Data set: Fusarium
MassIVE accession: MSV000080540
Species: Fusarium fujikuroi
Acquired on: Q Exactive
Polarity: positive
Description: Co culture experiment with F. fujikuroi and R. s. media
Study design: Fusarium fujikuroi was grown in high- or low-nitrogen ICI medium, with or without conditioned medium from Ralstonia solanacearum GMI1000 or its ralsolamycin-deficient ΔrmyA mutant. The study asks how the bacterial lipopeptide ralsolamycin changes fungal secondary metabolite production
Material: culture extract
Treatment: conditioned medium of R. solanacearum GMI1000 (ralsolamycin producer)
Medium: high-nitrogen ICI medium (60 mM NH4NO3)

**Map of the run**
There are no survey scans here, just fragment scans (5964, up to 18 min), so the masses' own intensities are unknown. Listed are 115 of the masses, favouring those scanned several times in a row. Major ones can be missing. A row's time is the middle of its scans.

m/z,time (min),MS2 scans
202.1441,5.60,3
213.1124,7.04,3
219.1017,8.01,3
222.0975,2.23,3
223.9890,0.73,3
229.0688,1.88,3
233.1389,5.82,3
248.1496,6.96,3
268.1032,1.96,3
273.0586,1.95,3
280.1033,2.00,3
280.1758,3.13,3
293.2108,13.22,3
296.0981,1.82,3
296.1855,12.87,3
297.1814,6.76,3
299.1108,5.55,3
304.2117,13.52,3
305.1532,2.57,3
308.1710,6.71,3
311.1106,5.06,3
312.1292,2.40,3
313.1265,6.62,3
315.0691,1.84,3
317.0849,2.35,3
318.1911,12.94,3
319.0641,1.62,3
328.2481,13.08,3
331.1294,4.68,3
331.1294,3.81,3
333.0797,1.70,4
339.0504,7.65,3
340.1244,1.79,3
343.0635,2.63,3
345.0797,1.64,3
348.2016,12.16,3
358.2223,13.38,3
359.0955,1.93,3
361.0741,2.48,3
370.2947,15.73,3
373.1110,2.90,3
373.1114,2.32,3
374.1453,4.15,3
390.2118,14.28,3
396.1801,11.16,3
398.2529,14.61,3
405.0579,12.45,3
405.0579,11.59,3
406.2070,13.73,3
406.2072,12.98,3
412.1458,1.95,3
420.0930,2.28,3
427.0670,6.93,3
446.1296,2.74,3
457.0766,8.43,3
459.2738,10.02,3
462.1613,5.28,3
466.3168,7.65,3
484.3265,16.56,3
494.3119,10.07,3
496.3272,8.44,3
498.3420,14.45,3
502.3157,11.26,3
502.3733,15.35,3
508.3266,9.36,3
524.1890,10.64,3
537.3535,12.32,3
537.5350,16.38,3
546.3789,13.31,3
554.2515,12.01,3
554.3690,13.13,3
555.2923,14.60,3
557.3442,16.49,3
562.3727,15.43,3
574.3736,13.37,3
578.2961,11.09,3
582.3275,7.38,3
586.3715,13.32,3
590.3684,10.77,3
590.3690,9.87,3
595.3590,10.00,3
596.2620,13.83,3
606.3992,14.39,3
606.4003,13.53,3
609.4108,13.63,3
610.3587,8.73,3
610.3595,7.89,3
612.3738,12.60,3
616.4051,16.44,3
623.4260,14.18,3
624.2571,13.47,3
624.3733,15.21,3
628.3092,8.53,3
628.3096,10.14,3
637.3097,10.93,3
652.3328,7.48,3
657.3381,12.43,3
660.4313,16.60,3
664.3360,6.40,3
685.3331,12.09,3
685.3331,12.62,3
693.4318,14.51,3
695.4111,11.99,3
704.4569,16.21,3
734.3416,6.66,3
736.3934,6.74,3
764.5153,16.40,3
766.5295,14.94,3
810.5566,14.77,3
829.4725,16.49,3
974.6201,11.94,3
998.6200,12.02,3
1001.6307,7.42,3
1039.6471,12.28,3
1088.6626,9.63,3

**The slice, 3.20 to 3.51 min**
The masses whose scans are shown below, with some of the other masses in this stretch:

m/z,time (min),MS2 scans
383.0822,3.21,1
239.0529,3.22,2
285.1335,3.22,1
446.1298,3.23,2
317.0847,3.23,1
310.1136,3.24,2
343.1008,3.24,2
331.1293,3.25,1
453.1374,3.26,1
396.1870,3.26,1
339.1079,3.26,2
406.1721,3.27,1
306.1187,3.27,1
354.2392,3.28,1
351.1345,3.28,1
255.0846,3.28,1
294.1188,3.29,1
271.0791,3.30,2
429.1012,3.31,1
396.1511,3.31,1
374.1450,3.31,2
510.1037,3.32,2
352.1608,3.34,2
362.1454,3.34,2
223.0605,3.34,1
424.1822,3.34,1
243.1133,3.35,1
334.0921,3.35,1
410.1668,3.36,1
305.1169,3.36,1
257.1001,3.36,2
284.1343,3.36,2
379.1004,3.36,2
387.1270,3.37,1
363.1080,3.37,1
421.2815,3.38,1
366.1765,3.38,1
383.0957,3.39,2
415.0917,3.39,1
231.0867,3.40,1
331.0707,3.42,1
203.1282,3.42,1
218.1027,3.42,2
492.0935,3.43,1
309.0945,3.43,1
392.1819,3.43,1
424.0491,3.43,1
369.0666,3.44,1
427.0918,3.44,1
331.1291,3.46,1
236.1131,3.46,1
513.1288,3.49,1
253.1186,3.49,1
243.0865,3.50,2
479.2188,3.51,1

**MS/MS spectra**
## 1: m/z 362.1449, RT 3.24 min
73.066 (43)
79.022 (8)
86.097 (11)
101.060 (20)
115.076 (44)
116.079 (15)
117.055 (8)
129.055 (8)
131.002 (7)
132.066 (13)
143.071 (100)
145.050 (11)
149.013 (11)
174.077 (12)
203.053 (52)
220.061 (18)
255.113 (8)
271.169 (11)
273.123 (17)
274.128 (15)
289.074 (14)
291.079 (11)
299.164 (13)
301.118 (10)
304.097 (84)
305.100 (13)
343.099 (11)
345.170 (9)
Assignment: Fragments with one fitting formula: 132.066 C5H10NO3+, 129.055 C6H9O3+, 117.055 C5H9O3+, 115.076 C6H11O2+, 101.060 C5H9O2+, 86.097 C5H12N+.

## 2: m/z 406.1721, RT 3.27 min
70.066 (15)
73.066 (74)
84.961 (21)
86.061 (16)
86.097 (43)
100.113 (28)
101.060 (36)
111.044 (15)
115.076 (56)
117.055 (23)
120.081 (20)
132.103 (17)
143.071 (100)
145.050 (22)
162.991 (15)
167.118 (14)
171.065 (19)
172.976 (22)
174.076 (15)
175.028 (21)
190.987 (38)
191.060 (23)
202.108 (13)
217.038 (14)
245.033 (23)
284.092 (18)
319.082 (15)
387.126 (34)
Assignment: Fragments with one fitting formula: 132.103 C6H14NO2+, 120.081 C8H10N+, 117.055 C5H9O3+, 115.076 C6H11O2+, 111.044 C6H7O2+, 101.060 C5H9O2+, 100.113 C6H14N+, 86.097 C5H12N+, 86.061 C4H8NO+, 70.066 C4H8N+. Commonly read as 120.081 (phenylalanine immonium), 86.097 (leucine or isoleucine immonium), though other structures fit.

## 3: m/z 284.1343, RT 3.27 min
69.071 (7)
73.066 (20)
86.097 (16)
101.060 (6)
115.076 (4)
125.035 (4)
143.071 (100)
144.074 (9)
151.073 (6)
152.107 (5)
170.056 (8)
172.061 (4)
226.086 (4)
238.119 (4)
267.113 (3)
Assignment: Ranked ion formulas (unconfirmed): C10H22NO8+ 0.26. Fragments with one fitting formula: 170.056 C6H8N3O3+, 101.060 C5H9O2+, 86.097 C5H12N+. Commonly read as 86.097 (leucine or isoleucine immonium), though other structures fit.

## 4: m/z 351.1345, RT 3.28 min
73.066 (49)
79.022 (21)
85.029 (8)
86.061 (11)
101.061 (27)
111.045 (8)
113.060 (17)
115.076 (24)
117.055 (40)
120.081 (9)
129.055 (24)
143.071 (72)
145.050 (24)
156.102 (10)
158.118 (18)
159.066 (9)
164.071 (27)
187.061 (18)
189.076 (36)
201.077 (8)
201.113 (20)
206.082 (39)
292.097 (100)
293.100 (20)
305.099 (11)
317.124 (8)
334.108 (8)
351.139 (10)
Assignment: Fragments with one fitting formula: 156.102 C8H14NO2+, 145.050 C6H9O4+, 129.055 C6H9O3+, 120.081 C8H10N+, 117.055 C5H9O3+, 115.076 C6H11O2+, 113.060 C6H9O2+, 111.045 C6H7O2+, 101.061 C5H9O2+, 86.061 C4H8NO+, 85.029 C4H5O2+.

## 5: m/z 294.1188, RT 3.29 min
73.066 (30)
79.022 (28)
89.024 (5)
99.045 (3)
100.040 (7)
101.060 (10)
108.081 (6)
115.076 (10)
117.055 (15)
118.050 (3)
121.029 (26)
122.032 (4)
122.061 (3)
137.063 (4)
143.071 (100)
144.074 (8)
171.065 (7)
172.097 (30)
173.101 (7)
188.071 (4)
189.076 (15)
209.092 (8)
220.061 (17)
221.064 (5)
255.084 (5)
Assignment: Tentative composition C11H20NO8+. A better scan would help confirm this. Estimated probability 0.84.
Peak assignments: 73.066 = C4H9O+ | 89.024 = C3H5O3+ | 101.060 = C5H9O2+ | 115.076 = C6H11O2+ | 117.055 = C5H9O3+ | 121.029 = C7H5O2+ | 171.065 = C8H11O4+ | 172.097 = C8H14NO3+ | 189.076 = C8H13O5+

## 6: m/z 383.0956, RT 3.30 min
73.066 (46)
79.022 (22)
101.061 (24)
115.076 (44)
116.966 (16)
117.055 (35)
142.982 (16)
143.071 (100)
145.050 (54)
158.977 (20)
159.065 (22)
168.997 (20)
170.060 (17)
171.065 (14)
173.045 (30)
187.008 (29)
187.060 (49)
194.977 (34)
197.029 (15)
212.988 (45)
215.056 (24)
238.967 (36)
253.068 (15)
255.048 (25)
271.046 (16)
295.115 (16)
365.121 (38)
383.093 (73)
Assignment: Ranked ion formulas (unconfirmed): C11H20N4O9P+ 0.09. Fragments with one fitting formula: 117.055 C5H9O3+, 115.076 C6H11O2+, 101.061 C5H9O2+.

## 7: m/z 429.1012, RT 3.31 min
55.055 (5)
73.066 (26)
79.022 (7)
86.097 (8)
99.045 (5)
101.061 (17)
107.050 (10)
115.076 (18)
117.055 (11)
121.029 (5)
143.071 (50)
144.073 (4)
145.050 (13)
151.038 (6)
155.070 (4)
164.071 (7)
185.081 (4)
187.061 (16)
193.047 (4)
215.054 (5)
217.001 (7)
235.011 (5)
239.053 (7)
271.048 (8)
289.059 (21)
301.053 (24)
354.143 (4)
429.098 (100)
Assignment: Fragments with one fitting formula: 117.055 C5H9O3+, 115.076 C6H11O2+, 107.050 C7H7O+, 101.061 C5H9O2+, 99.045 C5H7O2+, 86.097 C5H12N+. Commonly read as 86.097 (leucine or isoleucine immonium), though other structures fit.

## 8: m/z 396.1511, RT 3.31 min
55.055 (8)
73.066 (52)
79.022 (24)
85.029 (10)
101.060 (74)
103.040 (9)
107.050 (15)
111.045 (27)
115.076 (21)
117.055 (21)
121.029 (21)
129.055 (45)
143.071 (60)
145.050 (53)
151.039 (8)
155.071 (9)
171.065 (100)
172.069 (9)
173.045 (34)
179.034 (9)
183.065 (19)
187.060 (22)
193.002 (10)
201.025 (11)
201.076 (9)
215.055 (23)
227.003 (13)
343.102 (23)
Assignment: Fragments with one fitting formula: 155.071 C8H11O3+, 129.055 C6H9O3+, 117.055 C5H9O3+, 115.076 C6H11O2+, 111.045 C6H7O2+, 107.050 C7H7O+, 103.040 C4H7O3+, 101.060 C5H9O2+, 85.029 C4H5O2+.

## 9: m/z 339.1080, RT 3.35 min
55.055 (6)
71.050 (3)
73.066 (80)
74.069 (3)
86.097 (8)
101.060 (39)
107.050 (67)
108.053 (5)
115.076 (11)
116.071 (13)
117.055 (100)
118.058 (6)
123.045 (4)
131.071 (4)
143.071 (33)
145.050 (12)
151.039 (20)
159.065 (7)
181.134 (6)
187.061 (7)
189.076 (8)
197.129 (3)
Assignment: Fragments with one fitting formula: 117.055 C5H9O3+, 116.071 C5H10NO2+, 115.076 C6H11O2+, 107.050 C7H7O+, 101.060 C5H9O2+, 86.097 C5H12N+.

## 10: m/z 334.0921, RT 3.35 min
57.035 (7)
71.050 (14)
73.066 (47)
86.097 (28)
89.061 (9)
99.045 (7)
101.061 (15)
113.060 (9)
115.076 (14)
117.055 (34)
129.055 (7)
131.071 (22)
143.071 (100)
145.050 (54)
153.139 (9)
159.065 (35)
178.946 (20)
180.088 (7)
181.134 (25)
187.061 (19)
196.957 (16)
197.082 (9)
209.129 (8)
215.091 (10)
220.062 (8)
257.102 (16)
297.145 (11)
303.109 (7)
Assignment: Tentative composition C16H16NO7+. Estimated probability 0.76.
Peak assignments: 57.035 = C3H5O+ | 71.050 = C4H7O+ | 73.066 = C4H9O+ | 89.061 = C4H9O2+ | 99.045 = C5H7O2+ | 101.061 = C5H9O2+ | 113.060 = C6H9O2+ | 115.076 = C6H11O2+ | 117.055 = C5H9O3+ | 129.055 = C6H9O3+ | 131.071 = C6H11O3+ | 145.050 = C6H9O4+ | 159.065 = C7H11O4+ | 187.061 = C8H11O5+ | 197.082 = C10H13O4+

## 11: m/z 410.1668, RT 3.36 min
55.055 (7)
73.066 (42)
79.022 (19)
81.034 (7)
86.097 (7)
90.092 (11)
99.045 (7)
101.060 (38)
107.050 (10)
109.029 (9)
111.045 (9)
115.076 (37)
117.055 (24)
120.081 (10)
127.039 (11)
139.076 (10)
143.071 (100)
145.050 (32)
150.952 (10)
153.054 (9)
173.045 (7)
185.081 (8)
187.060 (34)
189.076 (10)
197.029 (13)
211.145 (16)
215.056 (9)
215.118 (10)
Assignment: Tentative composition C16H28NO11+. Estimated probability 0.65.
Peak assignments: 55.055 = C4H7+ | 73.066 = C4H9O+ | 81.034 = C5H5O+ | 99.045 = C5H7O2+ | 101.060 = C5H9O2+ | 107.050 = C7H7O+ | 109.029 = C6H5O2+ | 111.045 = C6H7O2+ | 115.076 = C6H11O2+ | 117.055 = C5H9O3+ | 127.039 = C6H7O3+ | 139.076 = C8H11O2+ | 145.050 = C6H9O4+ | 153.054 = C8H9O3+ | 173.045 = C7H9O5+ | 185.081 = C9H13O4+ | 187.060 = C8H11O5+ | 189.076 = C8H13O5+ | 197.029 = C5H9O8+ | 215.056 = C9H11O6+

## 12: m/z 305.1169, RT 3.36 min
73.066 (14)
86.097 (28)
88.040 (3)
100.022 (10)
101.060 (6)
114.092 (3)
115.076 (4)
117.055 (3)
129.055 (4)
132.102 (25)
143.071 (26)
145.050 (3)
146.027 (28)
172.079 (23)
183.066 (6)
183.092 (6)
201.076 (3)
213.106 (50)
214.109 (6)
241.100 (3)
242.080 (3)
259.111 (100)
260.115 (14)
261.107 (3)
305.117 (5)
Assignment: C12H21N2O5S+; most likely C12H20N2O5S as [M+H]+. No structure assigned. Estimated probability 0.99. Class: Carboxylic acids and derivatives.
Peak assignments: 73.066 = C4H9O+ | 86.097 = C5H12N+ | 100.022 = C4H6NS+ | 101.060 = C5H9O2+ | 115.076 = C6H11O2+ | 129.055 = C6H9O3+ | 132.102 = C6H14NO2+ | 146.027 = C5H8NO2S+ | 172.079 = C8H14NOS+ | 183.066 = C9H11O4+ | 213.106 = C10H17N2OS+ | 259.111 = C11H19N2O3S+ | 305.117 = C12H21N2O5S+ precursor

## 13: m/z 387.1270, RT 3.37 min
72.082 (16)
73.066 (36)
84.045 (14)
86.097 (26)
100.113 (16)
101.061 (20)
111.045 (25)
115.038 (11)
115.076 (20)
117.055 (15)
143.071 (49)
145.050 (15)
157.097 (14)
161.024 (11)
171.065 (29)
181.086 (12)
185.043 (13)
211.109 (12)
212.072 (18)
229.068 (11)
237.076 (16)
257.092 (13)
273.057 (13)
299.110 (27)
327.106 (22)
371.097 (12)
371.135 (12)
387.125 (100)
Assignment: Fragments with one fitting formula: 117.055 C5H9O3+, 115.076 C6H11O2+, 111.045 C6H7O2+, 101.061 C5H9O2+, 100.113 C6H14N+, 86.097 C5H12N+, 84.045 C4H6NO+. Commonly read as 86.097 (leucine or isoleucine immonium), 84.045 (glutamate or glutamine fragment), though other structures fit.

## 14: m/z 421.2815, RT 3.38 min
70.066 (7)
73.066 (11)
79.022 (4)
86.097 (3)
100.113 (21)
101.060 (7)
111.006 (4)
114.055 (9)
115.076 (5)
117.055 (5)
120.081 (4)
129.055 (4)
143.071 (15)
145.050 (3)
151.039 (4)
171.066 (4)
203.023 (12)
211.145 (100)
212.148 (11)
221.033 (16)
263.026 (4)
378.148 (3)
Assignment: Tentative composition C22H37N4O4+. Estimated probability 0.86.
Peak assignments: 70.066 = C4H8N+ | 73.066 = C4H9O+ | 100.113 = C6H14N+ | 101.060 = C5H9O2+ | 114.055 = C5H8NO2+ | 115.076 = C6H11O2+ | 117.055 = C5H9O3+ | 120.081 = C8H10N+ | 129.055 = C6H9O3+ | 171.066 = C8H11O4+ | 211.145 = C11H19N2O2+

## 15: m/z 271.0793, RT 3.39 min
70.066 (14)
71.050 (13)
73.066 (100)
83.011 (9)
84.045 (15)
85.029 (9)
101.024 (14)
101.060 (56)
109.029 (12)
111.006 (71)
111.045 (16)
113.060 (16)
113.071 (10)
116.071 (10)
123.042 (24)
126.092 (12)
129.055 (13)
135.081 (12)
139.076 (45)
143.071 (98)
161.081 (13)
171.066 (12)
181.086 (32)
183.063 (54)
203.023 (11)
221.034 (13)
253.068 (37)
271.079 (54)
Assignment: Fragments with one fitting formula: 129.055 C6H9O3+, 116.071 C5H10NO2+, 113.071 C5H9N2O+, 113.060 C6H9O2+, 111.045 C6H7O2+, 109.029 C6H5O2+, 101.060 C5H9O2+, 101.024 C4H5O3+, 85.029 C4H5O2+, 84.045 C4H6NO+.

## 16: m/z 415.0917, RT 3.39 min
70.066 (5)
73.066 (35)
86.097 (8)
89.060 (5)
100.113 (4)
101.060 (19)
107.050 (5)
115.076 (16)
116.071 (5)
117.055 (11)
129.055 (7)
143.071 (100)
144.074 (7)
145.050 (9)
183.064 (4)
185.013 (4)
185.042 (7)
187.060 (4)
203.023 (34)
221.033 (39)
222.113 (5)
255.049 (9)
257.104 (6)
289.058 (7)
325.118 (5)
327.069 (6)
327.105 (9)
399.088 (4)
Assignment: Fragments with one fitting formula: 129.055 C6H9O3+, 117.055 C5H9O3+, 115.076 C6H11O2+, 101.060 C5H9O2+, 86.097 C5H12N+, 70.066 C4H8N+.

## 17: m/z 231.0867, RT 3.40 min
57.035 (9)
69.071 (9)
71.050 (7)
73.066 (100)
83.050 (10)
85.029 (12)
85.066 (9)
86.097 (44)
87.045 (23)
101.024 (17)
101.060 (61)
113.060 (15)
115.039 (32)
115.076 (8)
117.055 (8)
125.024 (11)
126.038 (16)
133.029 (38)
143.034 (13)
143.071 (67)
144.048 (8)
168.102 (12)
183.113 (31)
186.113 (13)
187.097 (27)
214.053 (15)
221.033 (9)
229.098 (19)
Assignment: Losses from the precursor: CO2 to 187.097, C6H10O4 to 85.029. Fragments with one fitting formula: 125.024 C6H5O3+, 117.055 C5H9O3+, 115.076 C6H11O2+, 115.039 C5H7O3+, 113.060 C6H9O2+, 101.060 C5H9O2+, 101.024 C4H5O3+, 87.045 C4H7O2+, 85.066 C5H9O+, 85.029 C4H5O2+, 83.050 C5H7O+.

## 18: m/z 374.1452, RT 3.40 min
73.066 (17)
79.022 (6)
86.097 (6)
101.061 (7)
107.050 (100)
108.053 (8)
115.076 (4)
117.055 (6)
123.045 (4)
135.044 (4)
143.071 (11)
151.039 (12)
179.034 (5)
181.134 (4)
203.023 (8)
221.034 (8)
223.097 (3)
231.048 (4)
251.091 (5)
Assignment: Ranked ion formulas (unconfirmed): C13H26N3NaO6P+ 0.32. Fragments with one fitting formula: 117.055 C5H9O3+, 107.050 C7H7O+, 101.061 C5H9O2+, 86.097 C5H12N+.

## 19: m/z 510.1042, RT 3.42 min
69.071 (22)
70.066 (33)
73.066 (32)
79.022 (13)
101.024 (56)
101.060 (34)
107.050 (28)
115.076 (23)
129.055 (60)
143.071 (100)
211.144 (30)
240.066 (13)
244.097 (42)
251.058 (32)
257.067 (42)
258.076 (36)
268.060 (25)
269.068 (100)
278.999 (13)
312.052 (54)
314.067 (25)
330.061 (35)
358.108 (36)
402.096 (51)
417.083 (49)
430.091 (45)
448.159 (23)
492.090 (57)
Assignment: Fragments with one fitting formula: 129.055 C6H9O3+, 115.076 C6H11O2+, 107.050 C7H7O+, 101.060 C5H9O2+, 101.024 C4H5O3+, 73.066 C4H9O+, 69.071 C5H9+.

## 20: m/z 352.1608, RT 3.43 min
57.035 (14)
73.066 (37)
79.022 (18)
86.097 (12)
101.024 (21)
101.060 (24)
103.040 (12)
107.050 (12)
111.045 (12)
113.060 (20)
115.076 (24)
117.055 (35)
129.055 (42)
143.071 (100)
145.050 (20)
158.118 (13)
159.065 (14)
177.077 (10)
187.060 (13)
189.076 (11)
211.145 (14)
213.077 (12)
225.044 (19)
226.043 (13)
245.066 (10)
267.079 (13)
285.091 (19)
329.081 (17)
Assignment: Fragments with one fitting formula: 129.055 C6H9O3+, 117.055 C5H9O3+, 115.076 C6H11O2+, 113.060 C6H9O2+, 111.045 C6H7O2+, 107.050 C7H7O+, 103.040 C4H7O3+, 101.060 C5H9O2+, 101.024 C4H5O3+, 86.097 C5H12N+.

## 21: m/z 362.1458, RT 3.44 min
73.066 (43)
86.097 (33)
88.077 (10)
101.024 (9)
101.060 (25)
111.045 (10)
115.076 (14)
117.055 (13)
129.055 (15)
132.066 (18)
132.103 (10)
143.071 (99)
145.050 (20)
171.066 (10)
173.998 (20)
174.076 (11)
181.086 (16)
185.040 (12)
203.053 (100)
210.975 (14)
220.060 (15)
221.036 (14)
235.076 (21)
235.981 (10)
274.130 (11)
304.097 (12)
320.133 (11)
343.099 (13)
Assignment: Fragments with one fitting formula: 132.103 C6H14NO2+, 132.066 C5H10NO3+, 129.055 C6H9O3+, 117.055 C5H9O3+, 115.076 C6H11O2+, 111.045 C6H7O2+, 101.060 C5H9O2+, 101.024 C4H5O3+, 88.077 C4H10NO+, 86.097 C5H12N+. Commonly read as 86.097 (leucine or isoleucine immonium), though other structures fit.

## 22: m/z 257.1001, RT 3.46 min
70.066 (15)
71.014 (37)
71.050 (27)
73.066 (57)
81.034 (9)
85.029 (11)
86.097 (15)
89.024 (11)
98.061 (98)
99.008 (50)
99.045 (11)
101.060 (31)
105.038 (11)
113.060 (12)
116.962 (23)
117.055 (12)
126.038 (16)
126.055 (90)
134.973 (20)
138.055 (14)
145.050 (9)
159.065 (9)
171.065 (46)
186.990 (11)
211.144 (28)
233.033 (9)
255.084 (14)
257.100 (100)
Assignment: Fragments with one fitting formula: 145.050 C6H9O4+, 138.055 C7H8NO2+, 126.055 C6H8NO2+, 117.055 C5H9O3+, 113.060 C6H9O2+, 101.060 C5H9O2+, 99.045 C5H7O2+, 98.061 C5H8NO+, 89.024 C3H5O3+, 86.097 C5H12N+, 85.029 C4H5O2+, 81.034 C5H5O+. Commonly read as 86.097 (leucine or isoleucine immonium), though other structures fit.

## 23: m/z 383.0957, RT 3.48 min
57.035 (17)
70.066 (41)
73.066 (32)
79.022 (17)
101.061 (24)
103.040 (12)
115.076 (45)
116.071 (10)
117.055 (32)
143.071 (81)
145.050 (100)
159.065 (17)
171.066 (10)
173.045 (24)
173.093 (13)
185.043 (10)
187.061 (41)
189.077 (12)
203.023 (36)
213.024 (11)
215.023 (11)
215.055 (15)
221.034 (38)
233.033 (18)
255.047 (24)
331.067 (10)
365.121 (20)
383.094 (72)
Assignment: Ranked ion formulas (unconfirmed): C11H20N4O9P+ 0.21. Fragments with one fitting formula: 173.093 C7H13N2O3+, 117.055 C5H9O3+, 116.071 C5H10NO2+, 115.076 C6H11O2+, 103.040 C4H7O3+, 101.061 C5H9O2+.

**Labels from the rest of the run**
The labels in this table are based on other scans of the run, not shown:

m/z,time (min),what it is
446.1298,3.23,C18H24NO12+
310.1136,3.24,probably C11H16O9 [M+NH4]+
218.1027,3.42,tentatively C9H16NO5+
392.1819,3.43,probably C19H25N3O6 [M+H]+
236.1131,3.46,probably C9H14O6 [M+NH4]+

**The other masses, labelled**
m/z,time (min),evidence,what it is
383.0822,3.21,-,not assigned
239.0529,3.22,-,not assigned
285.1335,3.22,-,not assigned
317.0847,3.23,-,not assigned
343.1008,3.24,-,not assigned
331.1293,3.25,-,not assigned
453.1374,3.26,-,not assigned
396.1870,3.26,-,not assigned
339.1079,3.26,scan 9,not assigned
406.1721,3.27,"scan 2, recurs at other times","not assigned (perhaps background, or a peak's tail)"
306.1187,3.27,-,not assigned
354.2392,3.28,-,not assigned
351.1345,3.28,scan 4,not assigned
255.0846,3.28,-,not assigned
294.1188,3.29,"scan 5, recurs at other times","tentatively C11H20NO8+ (perhaps background, or a peak's tail)"
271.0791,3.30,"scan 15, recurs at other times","not assigned (perhaps background, or a peak's tail)"
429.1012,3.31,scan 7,not assigned
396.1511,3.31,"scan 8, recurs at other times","not assigned (perhaps background, or a peak's tail)"
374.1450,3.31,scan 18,not assigned
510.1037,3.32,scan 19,not assigned
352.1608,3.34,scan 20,not assigned
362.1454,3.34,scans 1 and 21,not assigned
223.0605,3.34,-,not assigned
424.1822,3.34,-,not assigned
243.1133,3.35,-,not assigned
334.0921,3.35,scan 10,tentatively C16H16NO7+
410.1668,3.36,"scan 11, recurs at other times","tentatively C16H28NO11+ (perhaps background, or a peak's tail)"
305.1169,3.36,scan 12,probably C12H20N2O5S [M+H]+
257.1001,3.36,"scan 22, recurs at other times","not assigned (perhaps background, or a peak's tail)"
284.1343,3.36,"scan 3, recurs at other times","not assigned (perhaps background, or a peak's tail)"
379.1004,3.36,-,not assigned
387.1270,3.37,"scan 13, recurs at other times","not assigned (perhaps background, or a peak's tail)"
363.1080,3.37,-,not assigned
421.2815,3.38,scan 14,tentatively C22H37N4O4+
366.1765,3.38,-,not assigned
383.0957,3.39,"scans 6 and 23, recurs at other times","not assigned (perhaps background, or a peak's tail)"
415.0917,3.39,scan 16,not assigned
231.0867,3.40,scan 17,not assigned
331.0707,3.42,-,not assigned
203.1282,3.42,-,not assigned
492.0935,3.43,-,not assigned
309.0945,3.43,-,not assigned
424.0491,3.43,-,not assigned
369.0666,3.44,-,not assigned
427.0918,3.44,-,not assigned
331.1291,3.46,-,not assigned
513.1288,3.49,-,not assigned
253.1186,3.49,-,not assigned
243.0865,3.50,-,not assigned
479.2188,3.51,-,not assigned